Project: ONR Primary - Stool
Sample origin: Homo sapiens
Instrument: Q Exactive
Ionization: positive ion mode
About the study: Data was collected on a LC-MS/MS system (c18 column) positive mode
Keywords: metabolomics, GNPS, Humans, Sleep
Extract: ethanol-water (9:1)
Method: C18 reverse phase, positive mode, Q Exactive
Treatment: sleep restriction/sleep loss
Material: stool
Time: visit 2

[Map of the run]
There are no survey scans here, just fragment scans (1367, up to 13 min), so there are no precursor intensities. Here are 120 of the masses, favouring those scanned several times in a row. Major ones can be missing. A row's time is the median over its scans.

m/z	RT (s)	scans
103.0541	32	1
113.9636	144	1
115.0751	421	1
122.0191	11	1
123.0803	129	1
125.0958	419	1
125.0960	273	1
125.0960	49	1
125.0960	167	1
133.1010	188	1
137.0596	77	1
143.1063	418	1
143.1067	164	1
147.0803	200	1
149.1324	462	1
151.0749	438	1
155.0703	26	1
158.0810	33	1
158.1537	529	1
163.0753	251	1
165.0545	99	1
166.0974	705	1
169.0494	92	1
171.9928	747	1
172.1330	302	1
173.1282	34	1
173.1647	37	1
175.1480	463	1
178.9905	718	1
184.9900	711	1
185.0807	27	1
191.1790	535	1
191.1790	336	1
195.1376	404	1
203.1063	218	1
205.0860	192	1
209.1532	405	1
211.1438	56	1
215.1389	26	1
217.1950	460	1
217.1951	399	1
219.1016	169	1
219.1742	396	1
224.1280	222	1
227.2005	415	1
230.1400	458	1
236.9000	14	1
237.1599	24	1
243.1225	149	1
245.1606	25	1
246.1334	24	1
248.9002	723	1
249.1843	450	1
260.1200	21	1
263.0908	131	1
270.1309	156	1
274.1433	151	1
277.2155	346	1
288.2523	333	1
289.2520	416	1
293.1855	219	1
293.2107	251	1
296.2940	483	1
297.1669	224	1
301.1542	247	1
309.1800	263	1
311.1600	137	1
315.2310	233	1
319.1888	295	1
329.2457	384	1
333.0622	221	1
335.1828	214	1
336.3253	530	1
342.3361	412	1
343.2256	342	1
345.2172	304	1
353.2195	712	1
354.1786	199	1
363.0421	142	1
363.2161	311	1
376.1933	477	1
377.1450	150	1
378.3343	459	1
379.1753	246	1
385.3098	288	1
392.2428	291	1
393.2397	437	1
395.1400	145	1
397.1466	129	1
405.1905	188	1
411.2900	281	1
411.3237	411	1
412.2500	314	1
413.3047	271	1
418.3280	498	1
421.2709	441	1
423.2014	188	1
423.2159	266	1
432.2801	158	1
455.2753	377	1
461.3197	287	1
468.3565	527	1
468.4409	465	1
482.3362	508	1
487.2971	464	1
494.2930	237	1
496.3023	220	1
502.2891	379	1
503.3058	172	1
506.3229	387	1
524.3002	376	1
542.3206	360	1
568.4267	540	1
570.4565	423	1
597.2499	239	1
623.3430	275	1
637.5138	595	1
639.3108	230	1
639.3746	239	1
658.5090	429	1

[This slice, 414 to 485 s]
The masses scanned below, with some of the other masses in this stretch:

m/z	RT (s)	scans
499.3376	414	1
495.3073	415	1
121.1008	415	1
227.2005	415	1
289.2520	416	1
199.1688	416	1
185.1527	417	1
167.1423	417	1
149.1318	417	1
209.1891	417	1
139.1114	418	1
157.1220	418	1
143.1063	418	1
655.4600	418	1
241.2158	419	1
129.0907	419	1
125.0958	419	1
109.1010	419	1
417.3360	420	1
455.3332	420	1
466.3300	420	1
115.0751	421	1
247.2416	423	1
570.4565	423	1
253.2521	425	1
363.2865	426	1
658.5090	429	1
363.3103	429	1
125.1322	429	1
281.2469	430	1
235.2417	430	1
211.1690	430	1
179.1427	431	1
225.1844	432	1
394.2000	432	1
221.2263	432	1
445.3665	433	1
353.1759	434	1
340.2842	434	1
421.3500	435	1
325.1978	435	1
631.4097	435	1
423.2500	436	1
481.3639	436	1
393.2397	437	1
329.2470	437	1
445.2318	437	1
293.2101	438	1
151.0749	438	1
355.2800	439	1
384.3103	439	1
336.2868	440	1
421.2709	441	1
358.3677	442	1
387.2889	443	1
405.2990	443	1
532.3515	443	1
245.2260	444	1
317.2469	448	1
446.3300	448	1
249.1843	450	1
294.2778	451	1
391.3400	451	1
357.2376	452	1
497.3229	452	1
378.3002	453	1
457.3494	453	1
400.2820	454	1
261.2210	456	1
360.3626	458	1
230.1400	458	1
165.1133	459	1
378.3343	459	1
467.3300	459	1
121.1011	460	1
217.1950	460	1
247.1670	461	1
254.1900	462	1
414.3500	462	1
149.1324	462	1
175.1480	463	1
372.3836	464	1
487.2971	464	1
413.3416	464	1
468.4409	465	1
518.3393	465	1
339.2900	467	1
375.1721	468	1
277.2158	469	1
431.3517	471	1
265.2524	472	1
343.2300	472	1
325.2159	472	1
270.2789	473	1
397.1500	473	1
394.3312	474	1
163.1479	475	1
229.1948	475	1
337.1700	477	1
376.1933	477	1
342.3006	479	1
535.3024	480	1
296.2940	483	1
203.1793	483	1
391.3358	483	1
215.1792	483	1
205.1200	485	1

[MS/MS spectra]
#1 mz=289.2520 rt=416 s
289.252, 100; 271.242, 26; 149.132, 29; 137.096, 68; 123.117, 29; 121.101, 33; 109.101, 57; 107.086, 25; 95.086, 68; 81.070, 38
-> Composition C20H33O+; not identified further. Estimated probability 1.00.
Peak formulas, by exact mass:
- 81.070 = C6H9+
- 95.086 = C7H11+
- 107.086 = C8H11+
- 109.101 = C8H13+
- 121.101 = C9H13+
- 123.117 = C9H15+
- 137.096 = C9H13O+
- 149.132 = C11H17+
- 271.242 = C20H31+ (H2O lost)
- 289.252 = C20H33O+ precursor

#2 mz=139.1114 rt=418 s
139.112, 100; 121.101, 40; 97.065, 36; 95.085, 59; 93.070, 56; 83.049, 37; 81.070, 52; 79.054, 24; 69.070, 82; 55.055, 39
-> Level 3: related to the [M+H]+ ion of Perillaldehyde, C=C(C)C1CC=C(C=O)CC1, with -C (-12.0000 Da). That gives C9H14O ([M+H]+). The link is tentative.
Peak formulas, by exact mass:
- 55.055 = C4H7+ (C5H8O lost)
- 69.070 = C5H9+ (C4H6O lost)
- 79.054 = C6H7+ (C3H8O lost)
- 81.070 = C6H9+ (C3H6O lost)
- 83.049 = C5H7O+ (C4H8 lost)
- 93.070 = C7H9+ (C2H6O lost)
- 95.085 = C7H11+ (C2H4O lost)
- 97.065 = C6H9O+ (C3H6 lost)
- 121.101 = C9H13+ (H2O lost)
- 139.112 = C9H15O+ precursor

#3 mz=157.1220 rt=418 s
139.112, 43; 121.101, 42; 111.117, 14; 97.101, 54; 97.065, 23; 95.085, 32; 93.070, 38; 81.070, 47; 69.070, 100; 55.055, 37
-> [M+H]+ of C9H16O2; a weak lead is Delta-nonalactone, CCCCC1CCCC(=O)O1 or something close to it. Estimated probability 0.50.
Structure candidates for C9H16O2 [M+H]+, most likely first:
- Delta-nonalactone, CCCCC1CCCC(=O)O1: 24%
- -Nonanolactone, CCCCCC1CCC(=O)O1: 14%
- 3-Methyl-4-octanolide, CCCCC1OC(=O)CC1C: 5%
- 4-Hydroxynonenal, CCCCCC(O)C=CC=O: 3%
- none of these: 54%
Peak formulas, by exact mass:
- 55.055 = C4H7+
- 69.070 = C5H9+ (C4H8O2 lost)
- 81.070 = C6H9+ (C3H8O2 lost)
- 93.070 = C7H9+
- 95.085 = C7H11+ (C2H6O2 lost)
- 97.065 = C6H9O+ (C3H8O lost)
- 97.101 = C7H13+ (C2H4O2 lost)
- 111.117 = C8H15+ (CH2O2 lost)
- 121.101 = C9H13+ (2 H2O lost)
- 139.112 = C9H15O+ (H2O lost)

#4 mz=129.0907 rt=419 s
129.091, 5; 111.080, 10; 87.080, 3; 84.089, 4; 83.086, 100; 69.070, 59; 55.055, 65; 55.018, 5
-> Ion C7H13O2+, likely [M+H]+ of C7H12O2; structure open. Estimated probability 0.94.
Structure candidates for C7H12O2 [M+H]+, most likely first:
- CCC1CCCC(=O)O1: 4%
- 4-butan-2-yloxetan-2-one, CCC(C)C1CC(=O)O1: 4%
- CC1CCC(=O)OC1C: 4%
- none of these: 88%
Peak formulas, by exact mass:
- 55.018 = C3H3O+ (C4H10O lost)
- 55.055 = C4H7+ (C3H6O2 lost)
- 69.070 = C5H9+ (C2H4O2 lost)
- 83.086 = C6H11+ (CH2O2 lost)
- 111.080 = C7H11O+ (H2O lost)
- 129.091 = C7H13O2+ precursor

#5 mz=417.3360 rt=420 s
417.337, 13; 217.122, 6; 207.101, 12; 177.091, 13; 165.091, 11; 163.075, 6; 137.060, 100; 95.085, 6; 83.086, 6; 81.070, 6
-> Composition C27H45O3+; not identified further. Estimated probability 0.99.
Peak formulas, by exact mass:
- 81.070 = C6H9+
- 83.086 = C6H11+
- 95.085 = C7H11+
- 137.060 = C8H9O2+
- 163.075 = C10H11O2+
- 165.091 = C10H13O2+
- 177.091 = C11H13O2+
- 207.101 = C12H15O3+
- 217.122 = C14H17O2+
- 417.337 = C27H45O3+ precursor

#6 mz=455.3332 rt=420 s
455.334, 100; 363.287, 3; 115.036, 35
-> Ion C24H48NaO6+, likely [M+Na]+ of C24H48O6; structure open. Estimated probability 1.00.
Peak formulas, by exact mass:
- 115.036 = C3H8NaO3+
- 363.287 = C21H40NaO3+ (C3H8O3 lost)
- 455.334 = C24H48NaO6+ precursor

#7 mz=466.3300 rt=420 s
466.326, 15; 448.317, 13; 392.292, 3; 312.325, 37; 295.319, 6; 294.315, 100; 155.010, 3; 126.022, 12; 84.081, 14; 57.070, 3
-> Ion C23H49NO6P+, likely [M+H]+ of C23H48NO6P; structure open. Estimated probability 0.97.
Structure candidates for C23H48NO6P [M+H]+, most likely first:
- CCCCCCCCC=CCCCCCCCCNCCOP(=O)(O)OCC(O)CO (in silico): 15%
- none of these: 85%
Peak formulas, by exact mass:
- 84.081 = C5H10N+
- 294.315 = C20H40N+
- 312.325 = C20H42NO+
- 448.317 = C23H47NO5P+ (H2O lost)
- 466.326 = C23H49NO6P+ precursor

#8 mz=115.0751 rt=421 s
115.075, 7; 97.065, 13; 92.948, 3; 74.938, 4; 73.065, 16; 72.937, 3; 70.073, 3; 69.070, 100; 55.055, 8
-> Ion C6H11O2+, likely [M+H]+ of C6H10O2; structure open. Estimated probability 0.96.
Peak formulas, by exact mass:
- 55.055 = C4H7+ (C2H4O2 lost)
- 69.070 = C5H9+ (CH2O2 lost)
- 73.065 = C4H9O+ (C2H2O lost)
- 97.065 = C6H9O+ (H2O lost)
- 115.075 = C6H11O2+ precursor

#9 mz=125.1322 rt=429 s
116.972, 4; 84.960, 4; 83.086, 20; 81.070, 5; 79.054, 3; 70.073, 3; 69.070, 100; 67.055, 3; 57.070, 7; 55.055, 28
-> Composition C9H17+; not identified further. Estimated probability 0.99.
Peak formulas, by exact mass:
- 55.055 = C4H7+ (C5H10 lost)
- 57.070 = C4H9+ (C5H8 lost)
- 69.070 = C5H9+ (C4H8 lost)
- 81.070 = C6H9+ (C3H8 lost)
- 83.086 = C6H11+ (C3H6 lost)

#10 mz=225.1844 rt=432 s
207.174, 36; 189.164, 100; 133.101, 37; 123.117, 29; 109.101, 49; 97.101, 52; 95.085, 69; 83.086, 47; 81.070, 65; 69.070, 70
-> Level 3: related to the [M+H-H2O]+ ion of 12-Hydroxy lauric acid, O=C(O)CCCCCCCCCCCO, with +C2H2 (+26.0157 Da). That gives C14H25O2+. Most simply C2H2 more (two carbons and a double bond), position undetermined. Treat the relationship as a lead only.
Peak formulas, by exact mass:
- 69.070 = C5H9+
- 81.070 = C6H9+
- 83.086 = C6H11+
- 95.085 = C7H11+
- 97.101 = C7H13+
- 109.101 = C8H13+
- 123.117 = C9H15+
- 189.164 = C14H21+ (2 H2O lost)
- 207.174 = C14H23O+ (H2O lost)

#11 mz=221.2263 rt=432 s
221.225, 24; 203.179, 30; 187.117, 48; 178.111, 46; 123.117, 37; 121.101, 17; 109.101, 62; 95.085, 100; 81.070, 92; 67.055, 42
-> Composition C16H29+; not identified further. Estimated probability 0.99.
Peak formulas, by exact mass:
- 67.055 = C5H7+
- 81.070 = C6H9+
- 95.085 = C7H11+
- 109.101 = C8H13+
- 121.101 = C9H13+
- 123.117 = C9H15+ (C7H14 lost)
- 221.225 = C16H29+ precursor

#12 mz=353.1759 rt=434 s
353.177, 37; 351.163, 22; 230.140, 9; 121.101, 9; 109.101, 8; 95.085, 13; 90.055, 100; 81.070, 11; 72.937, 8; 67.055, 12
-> Low-mass fragments fit 121.101 C9H13+, 109.101 C8H13+, 95.085 C7H11+, 90.055 C3H8NO2+, 81.070 C6H9+, 67.055 C5H7+. No formula scored well. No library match.

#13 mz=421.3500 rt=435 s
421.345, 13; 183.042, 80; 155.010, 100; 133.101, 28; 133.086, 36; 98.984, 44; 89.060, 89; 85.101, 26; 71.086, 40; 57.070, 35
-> Best ion formula, uncertain: C23H49O6+. Estimated probability 0.63.
Peak formulas, by exact mass:
- 57.070 = C4H9+
- 71.086 = C5H11+
- 85.101 = C6H13+
- 133.101 = C10H13+

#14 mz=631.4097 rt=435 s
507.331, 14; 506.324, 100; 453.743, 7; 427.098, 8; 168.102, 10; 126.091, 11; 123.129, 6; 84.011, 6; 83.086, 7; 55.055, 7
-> Low-mass fragments fit 83.086 C6H11+, 55.055 C4H7+. Ranked ion formulas (unconfirmed): C39H55N2O5+ 0.19. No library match.

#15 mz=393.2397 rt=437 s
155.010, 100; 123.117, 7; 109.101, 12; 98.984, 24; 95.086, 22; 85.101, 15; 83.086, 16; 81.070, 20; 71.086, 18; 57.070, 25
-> Composition C19H38O6P+; not identified further. Estimated probability 1.00. Likely class: Glycerophospholipids.
Peak formulas, by exact mass:
- 57.070 = C4H9+
- 71.086 = C5H11+
- 81.070 = C6H9+
- 83.086 = C6H11+
- 85.101 = C6H13+
- 95.086 = C7H11+
- 98.984 = H4O4P+
- 109.101 = C8H13+
- 123.117 = C9H15+
- 155.010 = C3H8O5P+

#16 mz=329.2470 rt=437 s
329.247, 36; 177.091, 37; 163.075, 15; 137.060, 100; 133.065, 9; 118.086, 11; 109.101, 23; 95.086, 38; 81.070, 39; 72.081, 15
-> Composition C22H33O2+; not identified further. Estimated probability 1.00.
Structure candidates for C22H32O2 [M+H]+, most likely first:
- C=CCC=CCC=CCCCCCCCc1cc(O)c(C)c(O)c1: 6%
- CC(C)=CCCC(C)=CCCC1(C)CCc2c(O)cc(C)cc2O1: 5%
- Grifolin, CC(C)=CCCC(C)=CCCC(C)=CCc1c(O)cc(C)cc1O: 4%
- Neogrifolin, CC(C)=CCCC(C)=CCCC(C)=CCc1c(C)cc(O)cc1O: 3%
- none of these: 82%
Peak formulas, by exact mass:
- 81.070 = C6H9+
- 95.086 = C7H11+
- 109.101 = C8H13+
- 133.065 = C9H9O+
- 137.060 = C8H9O2+
- 163.075 = C10H11O2+
- 177.091 = C11H13O2+
- 329.247 = C22H33O2+ precursor

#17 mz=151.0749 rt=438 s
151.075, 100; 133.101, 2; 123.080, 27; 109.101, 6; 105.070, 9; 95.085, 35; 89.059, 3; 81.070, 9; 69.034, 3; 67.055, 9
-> Ion C9H11O2+, likely [M+H]+ of C9H10O2; structure open. Estimated probability 0.71.
Structure candidates for C9H10O2 [M+H]+, most likely first:
- 2-Ethyl-4-(2-furanyl)-2-propenal, CCC(C=O)=Cc1ccco1: 12%
- 2-methyl-3-(3-methylfuran-2-yl)prop-2-enal, CC(C=O)=Cc1occc1C: 6%
- none of these: 82%
Peak formulas, by exact mass:
- 67.055 = C5H7+ (C4H4O2 lost)
- 69.034 = C4H5O+ (C5H6O lost)
- 81.070 = C6H9+ (C3H2O2 lost)
- 95.085 = C7H11+ (C2O2 lost)
- 105.070 = C8H9+ (CH2O2 lost)
- 123.080 = C8H11O+ (CO lost)
- 151.075 = C9H11O2+ precursor

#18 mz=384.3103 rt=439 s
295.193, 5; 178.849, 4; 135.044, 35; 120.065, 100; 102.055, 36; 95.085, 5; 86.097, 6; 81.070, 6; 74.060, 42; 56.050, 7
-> Level 3: C22H41NO4 | [M+H]+ | FA 18:1 amide of threonine or isomer. The isomer FA 18:1 amide of homoserine fits about as well.
Peak formulas, by exact mass:
- 56.050 = C3H6N+
- 74.060 = C3H8NO+
- 81.070 = C6H9+
- 95.085 = C7H11+
- 102.055 = C4H8NO2+
- 120.065 = C4H10NO3+

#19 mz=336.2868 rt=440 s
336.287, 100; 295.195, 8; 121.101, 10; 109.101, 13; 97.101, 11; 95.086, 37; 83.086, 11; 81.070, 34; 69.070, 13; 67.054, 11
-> Ion C19H39NNaO2+, likely [M+Na]+ of C19H39NO2; structure open. This ion alone may not settle the call. Estimated probability 0.80.
Peak formulas, by exact mass:
- 67.054 = C5H7+
- 69.070 = C5H9+
- 81.070 = C6H9+
- 83.086 = C6H11+
- 95.086 = C7H11+
- 97.101 = C7H13+
- 109.101 = C8H13+
- 121.101 = C9H13+
- 336.287 = C19H39NNaO2+ precursor

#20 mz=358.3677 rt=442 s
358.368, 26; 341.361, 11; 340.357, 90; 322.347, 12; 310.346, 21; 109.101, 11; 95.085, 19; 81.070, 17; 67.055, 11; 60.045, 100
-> Ion C22H48NO2+, likely [M+H]+ of C22H47NO2; structure open. Estimated probability 0.99.
Peak formulas, by exact mass:
- 60.045 = C2H6NO+
- 67.055 = C5H7+
- 81.070 = C6H9+
- 95.085 = C7H11+
- 109.101 = C8H13+
- 310.346 = C21H44N+ (CH4O2 lost)
- 322.347 = C22H44N+ (2 H2O lost)
- 340.357 = C22H46NO+ (H2O lost)
- 358.368 = C22H48NO2+ precursor

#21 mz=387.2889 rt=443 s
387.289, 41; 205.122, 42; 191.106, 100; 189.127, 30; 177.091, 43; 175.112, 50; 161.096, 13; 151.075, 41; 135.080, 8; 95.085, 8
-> Best ion formula, uncertain: C25H39O3+. Estimated probability 0.89.
Peak formulas, by exact mass:
- 95.085 = C7H11+
- 135.080 = C9H11O+
- 151.075 = C9H11O2+
- 161.096 = C11H13O+
- 175.112 = C12H15O+
- 177.091 = C11H13O2+
- 189.127 = C13H17O+
- 191.106 = C12H15O2+
- 205.122 = C13H17O2+
- 387.289 = C25H39O3+ precursor

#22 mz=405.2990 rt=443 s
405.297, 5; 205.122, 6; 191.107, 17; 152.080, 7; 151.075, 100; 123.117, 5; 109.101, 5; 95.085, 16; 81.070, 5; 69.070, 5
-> Composition C25H41O4+; not identified further. Estimated probability 1.00.
Peak formulas, by exact mass:
- 69.070 = C5H9+
- 81.070 = C6H9+
- 95.085 = C7H11+
- 109.101 = C8H13+
- 123.117 = C9H15+
- 151.075 = C9H11O2+
- 191.107 = C12H15O2+
- 205.122 = C13H17O2+
- 405.297 = C25H41O4+ precursor

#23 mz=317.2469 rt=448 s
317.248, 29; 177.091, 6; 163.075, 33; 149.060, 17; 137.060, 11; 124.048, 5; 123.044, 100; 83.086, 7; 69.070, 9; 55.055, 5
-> Composition C21H33O2+; not identified further. Estimated probability 1.00.
Peak formulas, by exact mass:
- 55.055 = C4H7+
- 69.070 = C5H9+
- 83.086 = C6H11+
- 123.044 = C7H7O2+
- 137.060 = C8H9O2+
- 149.060 = C9H9O2+
- 163.075 = C10H11O2+
- 177.091 = C11H13O2+
- 317.248 = C21H33O2+ precursor

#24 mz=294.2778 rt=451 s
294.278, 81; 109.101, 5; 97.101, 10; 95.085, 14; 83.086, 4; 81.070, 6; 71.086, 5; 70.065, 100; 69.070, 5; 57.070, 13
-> Best ion formula, uncertain: C19H36NO+. Estimated probability 0.65.
Peak formulas, by exact mass:
- 57.070 = C4H9+
- 69.070 = C5H9+
- 70.065 = C4H8N+
- 71.086 = C5H11+
- 81.070 = C6H9+
- 83.086 = C6H11+
- 95.085 = C7H11+
- 97.101 = C7H13+
- 109.101 = C8H13+
- 294.278 = C19H36NO+ precursor

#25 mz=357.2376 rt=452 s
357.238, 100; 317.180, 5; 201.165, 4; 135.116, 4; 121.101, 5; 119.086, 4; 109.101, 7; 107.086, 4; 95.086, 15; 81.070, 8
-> Low-mass fragments fit 135.116 C10H15+, 121.101 C9H13+, 119.086 C9H11+, 109.101 C8H13+, 107.086 C8H11+, 95.086 C7H11+, 81.070 C6H9+. Ranked ion formulas (unconfirmed): C18H33N2O5+ 0.46. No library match.

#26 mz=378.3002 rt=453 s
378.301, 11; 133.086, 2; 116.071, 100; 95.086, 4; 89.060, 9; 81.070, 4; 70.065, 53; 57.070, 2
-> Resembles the [M+H-H2O]+ spectrum of 3-hydroxyhexadecanoyl proline (CCCCCCCCCCCCCC(O)CC(=O)N1CCCC1C(=O)O, m/z 352.2846); the precursor differs by +C2H2. That gives C23H40NO3+. Reads as C2H2 more (two carbons and a double bond).
Peak formulas, by exact mass:
- 57.070 = C4H9+
- 70.065 = C4H8N+
- 81.070 = C6H9+
- 95.086 = C7H11+
- 116.071 = C5H10NO2+
- 378.301 = C23H40NO3+ precursor

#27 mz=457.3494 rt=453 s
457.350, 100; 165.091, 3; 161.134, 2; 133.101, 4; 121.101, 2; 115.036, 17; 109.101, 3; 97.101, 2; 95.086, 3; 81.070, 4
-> Ion C24H50NaO6+, likely [M+Na]+ of C24H50O6; structure open. This ion alone may not settle the call. Estimated probability 0.86.
Peak formulas, by exact mass:
- 81.070 = C6H9+
- 95.086 = C7H11+
- 97.101 = C7H13+
- 109.101 = C8H13+
- 115.036 = C3H8NaO3+
- 121.101 = C9H13+
- 133.101 = C10H13+
- 165.091 = C10H13O2+
- 457.350 = C24H50NaO6+ precursor

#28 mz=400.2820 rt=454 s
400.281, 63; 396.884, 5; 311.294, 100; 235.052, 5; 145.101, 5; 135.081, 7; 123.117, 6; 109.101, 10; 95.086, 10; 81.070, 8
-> Composition C23H39NNaO3+; not identified further. This ion alone may not settle the call. Estimated probability 0.98.
Peak formulas, by exact mass:
- 81.070 = C6H9+
- 95.086 = C7H11+
- 109.101 = C8H13+
- 123.117 = C9H15+
- 135.081 = C9H11O+
- 145.101 = C11H13+
- 400.281 = C23H39NNaO3+ precursor

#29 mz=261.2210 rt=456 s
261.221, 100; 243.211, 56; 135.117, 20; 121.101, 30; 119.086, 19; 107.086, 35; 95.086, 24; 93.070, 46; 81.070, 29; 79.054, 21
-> A weak lead: FA 18:3, C18H30O2, [M+H-H2O]+. Estimated probability 0.53.
Peak formulas, by exact mass:
- 79.054 = C6H7+
- 81.070 = C6H9+
- 93.070 = C7H9+
- 95.086 = C7H11+
- 107.086 = C8H11+
- 119.086 = C9H11+
- 121.101 = C9H13+
- 135.117 = C10H15+
- 243.211 = C18H27+ (H2O lost)
- 261.221 = C18H29O+ precursor

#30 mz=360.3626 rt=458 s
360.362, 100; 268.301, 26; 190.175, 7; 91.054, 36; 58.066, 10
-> Cetalkonium, CCCCCCCCCCCCCCCC[N+](C)(C)Cc1ccccc1 or a close isomer (C25H46N, [M]+). Estimated probability 0.97. Likely class: Benzene and substituted derivatives.
Peak formulas, by exact mass:
- 58.066 = C3H8N+
- 91.054 = C7H7+
- 268.301 = C18H38N+ (C7H8 lost)
- 360.362 = C25H46N+ precursor

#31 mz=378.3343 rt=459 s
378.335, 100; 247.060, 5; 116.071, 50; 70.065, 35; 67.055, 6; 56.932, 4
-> Best ion formula, uncertain: C22H45NNaO2+. This ion alone may not settle the call. Estimated probability 0.77.
Peak formulas, by exact mass:
- 67.055 = C5H7+
- 70.065 = C4H8N+
- 116.071 = C5H10NO2+
- 378.335 = C22H45NNaO2+ precursor

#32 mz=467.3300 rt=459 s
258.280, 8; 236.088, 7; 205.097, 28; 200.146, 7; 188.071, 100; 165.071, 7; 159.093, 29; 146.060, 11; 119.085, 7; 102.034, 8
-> Low-mass fragments fit 119.085 C9H11+, 102.034 C7H4N+. No formula scored well. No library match.

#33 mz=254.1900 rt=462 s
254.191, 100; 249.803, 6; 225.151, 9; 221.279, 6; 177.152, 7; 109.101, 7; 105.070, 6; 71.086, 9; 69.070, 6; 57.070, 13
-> Best ion formula, uncertain: C18H24N+. Estimated probability 0.75.
Peak formulas, by exact mass:
- 57.070 = C4H9+
- 69.070 = C5H9+
- 71.086 = C5H11+
- 105.070 = C8H9+
- 109.101 = C8H13+
- 225.151 = C16H19N+•
- 254.191 = C18H24N+ precursor

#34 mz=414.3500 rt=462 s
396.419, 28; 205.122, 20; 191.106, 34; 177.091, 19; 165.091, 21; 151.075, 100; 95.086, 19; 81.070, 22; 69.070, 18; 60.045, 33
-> Low-mass fragments fit 95.086 C7H11+, 81.070 C6H9+, 69.070 C5H9+, 60.045 C2H6NO+. No formula scored well. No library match.

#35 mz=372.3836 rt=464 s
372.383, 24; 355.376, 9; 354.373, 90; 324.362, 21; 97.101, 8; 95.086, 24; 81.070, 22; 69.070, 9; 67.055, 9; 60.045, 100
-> Ion C23H50NO2+, likely [M+H]+ of C23H49NO2; structure open. Estimated probability 0.99.
Peak formulas, by exact mass:
- 60.045 = C2H6NO+
- 67.055 = C5H7+
- 69.070 = C5H9+
- 81.070 = C6H9+
- 95.086 = C7H11+
- 97.101 = C7H13+
- 324.362 = C22H46N+ (CH4O2 lost)
- 354.373 = C23H48NO+ (H2O lost)
- 372.383 = C23H50NO2+ precursor

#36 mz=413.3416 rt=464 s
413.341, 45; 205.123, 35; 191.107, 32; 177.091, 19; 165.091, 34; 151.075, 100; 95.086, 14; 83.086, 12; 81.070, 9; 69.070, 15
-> [M+H]+ of C28H44O2; a weak lead is CC(C)=CCCC(C)CCCC(C)=CCCC1(C)CCc2cc(O)c(C)c(C)c2O1 or something close to it. Estimated probability 0.52.
Structure candidates for C28H44O2 [M+H]+, most likely first:
- CC(C)=CCCC(C)CCCC(C)=CCCC1(C)CCc2cc(O)c(C)c(C)c2O1: 20%
- CC(=CCCC1(C)CCc2c(C)c(O)cc(C)c2O1)CCC=C(C)CCCC(C)C: 20%
- C=CC(C(C)CCC=C(C)CCCC(C)C)C1(C)CCc2c(C)c(O)cc(C)c2O1: 3%
- none of these: 57%
Peak formulas, by exact mass:
- 69.070 = C5H9+
- 81.070 = C6H9+
- 83.086 = C6H11+
- 95.086 = C7H11+
- 151.075 = C9H11O2+
- 165.091 = C10H13O2+
- 177.091 = C11H13O2+
- 191.107 = C12H15O2+
- 205.123 = C13H17O2+
- 413.341 = C28H45O2+ precursor

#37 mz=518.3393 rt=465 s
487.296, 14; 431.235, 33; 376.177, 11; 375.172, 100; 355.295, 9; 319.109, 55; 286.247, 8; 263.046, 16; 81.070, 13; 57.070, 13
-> Low-mass fragments fit 81.070 C6H9+, 57.070 C4H9+. No formula scored well. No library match.

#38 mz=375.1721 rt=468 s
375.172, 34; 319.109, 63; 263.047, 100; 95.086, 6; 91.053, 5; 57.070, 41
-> Best ion formula, uncertain: C21H28O4P+. Estimated probability 0.70.
Structure candidates for C21H27O4P [M+H]+, most likely first:
- CC(C)(C)c1ccc2c(c1)Cc1cc(C(C)(C)C)ccc1OP(=O)(O)O2: 18%
- CC(C)(C)c1cc(CP2(=O)Oc3ccccc3O2)cc(C(C)(C)C)c1O: 3%
- none of these: 79%
Peak formulas, by exact mass:
- 57.070 = C4H9+
- 95.086 = C7H11+
- 263.047 = C13H12O4P+
- 319.109 = C17H20O4P+ (C4H8 lost)
- 375.172 = C21H28O4P+ precursor

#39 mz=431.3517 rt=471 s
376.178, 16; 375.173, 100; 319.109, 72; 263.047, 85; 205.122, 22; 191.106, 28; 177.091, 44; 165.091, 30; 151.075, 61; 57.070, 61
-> Composition C28H47O3+; not identified further. Much of the strong signal is not assigned to this ion.

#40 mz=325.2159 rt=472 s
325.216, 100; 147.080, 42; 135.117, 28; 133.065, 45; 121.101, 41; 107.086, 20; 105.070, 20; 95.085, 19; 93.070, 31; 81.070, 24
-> Composition C22H29O2+; not identified further. Estimated probability 1.00.
Peak formulas, by exact mass:
- 81.070 = C6H9+
- 93.070 = C7H9+
- 95.085 = C7H11+
- 105.070 = C8H9+
- 107.086 = C8H11+
- 121.101 = C9H13+
- 133.065 = C9H9O+
- 135.117 = C10H15+
- 147.080 = C10H11O+
- 325.216 = C22H29O2+ precursor

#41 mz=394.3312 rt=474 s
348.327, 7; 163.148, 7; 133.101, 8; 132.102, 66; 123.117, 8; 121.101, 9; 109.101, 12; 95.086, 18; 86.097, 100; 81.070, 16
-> A weak lead: FA 18:2 amide of leucine, C24H43NO3, [M+H]+. Estimated probability 0.60.
Peak formulas, by exact mass:
- 81.070 = C6H9+
- 86.097 = C5H12N+
- 95.086 = C7H11+
- 109.101 = C8H13+
- 121.101 = C9H13+
- 123.117 = C9H15+
- 132.102 = C6H14NO2+
- 133.101 = C10H13+
- 163.148 = C12H19+
- 348.327 = C23H42NO+ (CH2O2 lost)

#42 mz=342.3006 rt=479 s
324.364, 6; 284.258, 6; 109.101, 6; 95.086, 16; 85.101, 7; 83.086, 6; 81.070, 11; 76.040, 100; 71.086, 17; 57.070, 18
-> C20H39NO3, [M+H]+: N-Stearoylglycine or an isomer (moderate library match). CCCCCCCCCCCCCCCCCC(=O)NCC(=O)O Chain isomers are possible.
Peak formulas, by exact mass:
- 57.070 = C4H9+
- 71.086 = C5H11+
- 76.040 = C2H6NO2+
- 81.070 = C6H9+
- 83.086 = C6H11+
- 85.101 = C6H13+
- 95.086 = C7H11+
- 109.101 = C8H13+

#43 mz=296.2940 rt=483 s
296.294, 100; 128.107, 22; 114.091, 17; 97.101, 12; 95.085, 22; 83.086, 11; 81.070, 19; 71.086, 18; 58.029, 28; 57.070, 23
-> A weak lead: FA 18:1 amide of methylamine, C19H37NO, [M+H]+. Estimated probability 0.54.
Peak formulas, by exact mass:
- 57.070 = C4H9+
- 58.029 = C2H4NO+
- 71.086 = C5H11+
- 81.070 = C6H9+
- 83.086 = C6H11+
- 95.085 = C7H11+
- 97.101 = C7H13+
- 114.091 = C6H12NO+
- 128.107 = C7H14NO+
- 296.294 = C19H38NO+ precursor

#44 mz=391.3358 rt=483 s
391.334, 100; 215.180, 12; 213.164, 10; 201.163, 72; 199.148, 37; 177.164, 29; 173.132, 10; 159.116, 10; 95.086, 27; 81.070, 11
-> Best ion formula, uncertain: C29H43+. This ion alone may not settle the call. Estimated probability 0.86.
Peak formulas, by exact mass:
- 81.070 = C6H9+
- 95.086 = C7H11+
- 173.132 = C13H17+
- 177.164 = C13H21+
- 199.148 = C15H19+
- 201.163 = C15H21+
- 213.164 = C16H21+
- 391.334 = C29H43+ precursor

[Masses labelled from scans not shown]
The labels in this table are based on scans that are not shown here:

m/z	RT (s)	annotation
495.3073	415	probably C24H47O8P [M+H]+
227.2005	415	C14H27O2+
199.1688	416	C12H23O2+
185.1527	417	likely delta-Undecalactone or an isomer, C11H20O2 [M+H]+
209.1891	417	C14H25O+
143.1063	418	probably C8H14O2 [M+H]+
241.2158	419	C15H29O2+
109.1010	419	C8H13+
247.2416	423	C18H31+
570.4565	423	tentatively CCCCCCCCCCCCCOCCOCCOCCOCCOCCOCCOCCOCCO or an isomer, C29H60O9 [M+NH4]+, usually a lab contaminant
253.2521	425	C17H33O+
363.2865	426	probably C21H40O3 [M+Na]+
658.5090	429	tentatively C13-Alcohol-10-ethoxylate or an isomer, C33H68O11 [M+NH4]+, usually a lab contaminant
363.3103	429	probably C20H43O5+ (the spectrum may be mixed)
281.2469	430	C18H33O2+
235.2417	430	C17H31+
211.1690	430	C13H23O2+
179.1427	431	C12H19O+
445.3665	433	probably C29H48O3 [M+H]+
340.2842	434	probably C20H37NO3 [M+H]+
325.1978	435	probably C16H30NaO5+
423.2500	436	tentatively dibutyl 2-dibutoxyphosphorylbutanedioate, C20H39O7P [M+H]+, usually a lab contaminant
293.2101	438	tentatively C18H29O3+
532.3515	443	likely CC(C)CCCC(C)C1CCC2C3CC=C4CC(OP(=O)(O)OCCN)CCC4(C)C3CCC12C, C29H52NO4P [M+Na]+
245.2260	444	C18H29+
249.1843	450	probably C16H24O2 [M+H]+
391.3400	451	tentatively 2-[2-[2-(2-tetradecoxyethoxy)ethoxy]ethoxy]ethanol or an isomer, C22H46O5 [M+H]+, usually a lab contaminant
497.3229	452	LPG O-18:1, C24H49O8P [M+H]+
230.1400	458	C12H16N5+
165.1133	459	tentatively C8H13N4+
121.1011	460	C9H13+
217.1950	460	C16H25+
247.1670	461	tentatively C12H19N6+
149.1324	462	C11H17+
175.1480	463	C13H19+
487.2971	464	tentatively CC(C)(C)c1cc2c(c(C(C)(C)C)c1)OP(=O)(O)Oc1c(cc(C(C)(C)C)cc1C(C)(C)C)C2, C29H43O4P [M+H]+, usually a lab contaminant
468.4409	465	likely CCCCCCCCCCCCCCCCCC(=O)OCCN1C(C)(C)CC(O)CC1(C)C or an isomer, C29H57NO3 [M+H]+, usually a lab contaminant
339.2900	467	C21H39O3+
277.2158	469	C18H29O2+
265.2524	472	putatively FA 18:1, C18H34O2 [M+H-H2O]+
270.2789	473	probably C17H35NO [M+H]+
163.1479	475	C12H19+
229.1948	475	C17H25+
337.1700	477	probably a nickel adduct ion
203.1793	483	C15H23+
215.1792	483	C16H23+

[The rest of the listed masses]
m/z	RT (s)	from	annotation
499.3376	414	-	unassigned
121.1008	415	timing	probably [M+H-2H2O]+ of the molecule that gives 157.1220 (tentatively Delta-nonalactone or an isomer)
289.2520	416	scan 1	C20H33O+
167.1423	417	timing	probably [M+H-H2O]+ of the molecule that gives 185.1527 (likely delta-Undecalactone or an isomer)
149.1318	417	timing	probably [M+H-2H2O]+ of the molecule that gives 185.1527 (likely delta-Undecalactone or an isomer)
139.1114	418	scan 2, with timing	probably [M+H-H2O]+ of the molecule that gives 157.1220 (tentatively Delta-nonalactone or an isomer)
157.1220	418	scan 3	tentatively Delta-nonalactone or an isomer, C9H16O2 [M+H]+
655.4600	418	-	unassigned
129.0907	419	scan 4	probably C7H12O2 [M+H]+
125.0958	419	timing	probably [M+H-H2O]+ of the molecule that gives 143.1063 (C8H14O2)
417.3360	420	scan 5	C27H45O3+
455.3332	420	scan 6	probably C24H48O6 [M+Na]+
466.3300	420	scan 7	probably C23H48NO6P [M+H]+
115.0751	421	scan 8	probably C6H10O2 [M+H]+
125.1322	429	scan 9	C9H17+
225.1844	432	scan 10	C14H25O2+
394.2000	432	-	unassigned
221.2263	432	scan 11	C16H29+
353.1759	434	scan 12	unassigned
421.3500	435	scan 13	tentatively C23H49O6+
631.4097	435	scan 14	unassigned
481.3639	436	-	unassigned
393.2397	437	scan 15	C19H38O6P+
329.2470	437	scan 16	C22H33O2+
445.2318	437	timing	probably [M+Na]+ of the molecule that gives 423.2500 (tentatively dibutyl 2-dibutoxyphosphorylbutanedioate), usually a lab contaminant
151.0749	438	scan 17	probably C9H10O2 [M+H]+
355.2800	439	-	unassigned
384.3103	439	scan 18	tentatively FA 18:1 amide of threonine or an isomer, C22H41NO4 [M+H]+
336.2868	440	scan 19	probably C19H39NO2 [M+Na]+
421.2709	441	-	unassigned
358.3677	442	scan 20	probably C22H47NO2 [M+H]+
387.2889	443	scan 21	tentatively C25H39O3+
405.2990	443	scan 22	C25H41O4+
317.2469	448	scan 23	C21H33O2+
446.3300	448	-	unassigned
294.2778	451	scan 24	tentatively C19H36NO+
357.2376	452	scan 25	unassigned
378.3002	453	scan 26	C23H40NO3+
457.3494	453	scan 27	probably C24H50O6 [M+Na]+
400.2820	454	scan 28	probably C23H39NNaO3+
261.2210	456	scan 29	tentatively FA 18:3, C18H30O2 [M+H-H2O]+
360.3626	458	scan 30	Cetalkonium or an isomer, C25H46N [M]+, usually a lab contaminant
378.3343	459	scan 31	tentatively C22H45NNaO2+
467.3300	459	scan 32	unassigned
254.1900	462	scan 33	tentatively C18H24N+
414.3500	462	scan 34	unassigned
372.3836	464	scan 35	probably C23H49NO2 [M+H]+
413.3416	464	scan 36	tentatively CC(C)=CCCC(C)CCCC(C)=CCCC1(C)CCc2cc(O)c(C)c(C)c2O1 or an isomer, C28H44O2 [M+H]+
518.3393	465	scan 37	unassigned
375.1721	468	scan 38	tentatively C21H28O4P+
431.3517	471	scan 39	probably C28H47O3+ (the spectrum may be mixed)
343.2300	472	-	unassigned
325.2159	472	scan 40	C22H29O2+
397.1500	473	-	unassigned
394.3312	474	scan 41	tentatively FA 18:2 amide of leucine, C24H43NO3 [M+H]+
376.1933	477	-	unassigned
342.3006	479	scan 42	tentatively N-Stearoylglycine or an isomer, C20H39NO3 [M+H]+
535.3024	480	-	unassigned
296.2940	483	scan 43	tentatively FA 18:1 amide of methylamine, C19H37NO [M+H]+
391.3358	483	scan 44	tentatively C29H43+
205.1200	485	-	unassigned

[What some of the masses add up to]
- At 417 s, 3 masses probably come from one molecule, likely delta-Undecalactone or an isomer (C11H20O2): 185.1527 [M+H]+, 167.1423 [M+H-H2O]+ and 149.1318 [M+H-2H2O]+.
- At 418 s, 3 masses probably come from one molecule, tentatively Delta-nonalactone or an isomer (C9H16O2): 157.1220 [M+H]+, 139.1114 [M+H-H2O]+ and 121.1008 [M+H-2H2O]+.
- At 418 s, 2 masses probably come from one molecule, C8H14O2: 143.1063 [M+H]+ and 125.0958 [M+H-H2O]+.
- At 436 s, 2 masses probably come from one molecule, tentatively dibutyl 2-dibutoxyphosphorylbutanedioate (C20H39O7P), usually a lab contaminant: 423.2500 [M+H]+ and 445.2318 [M+Na]+.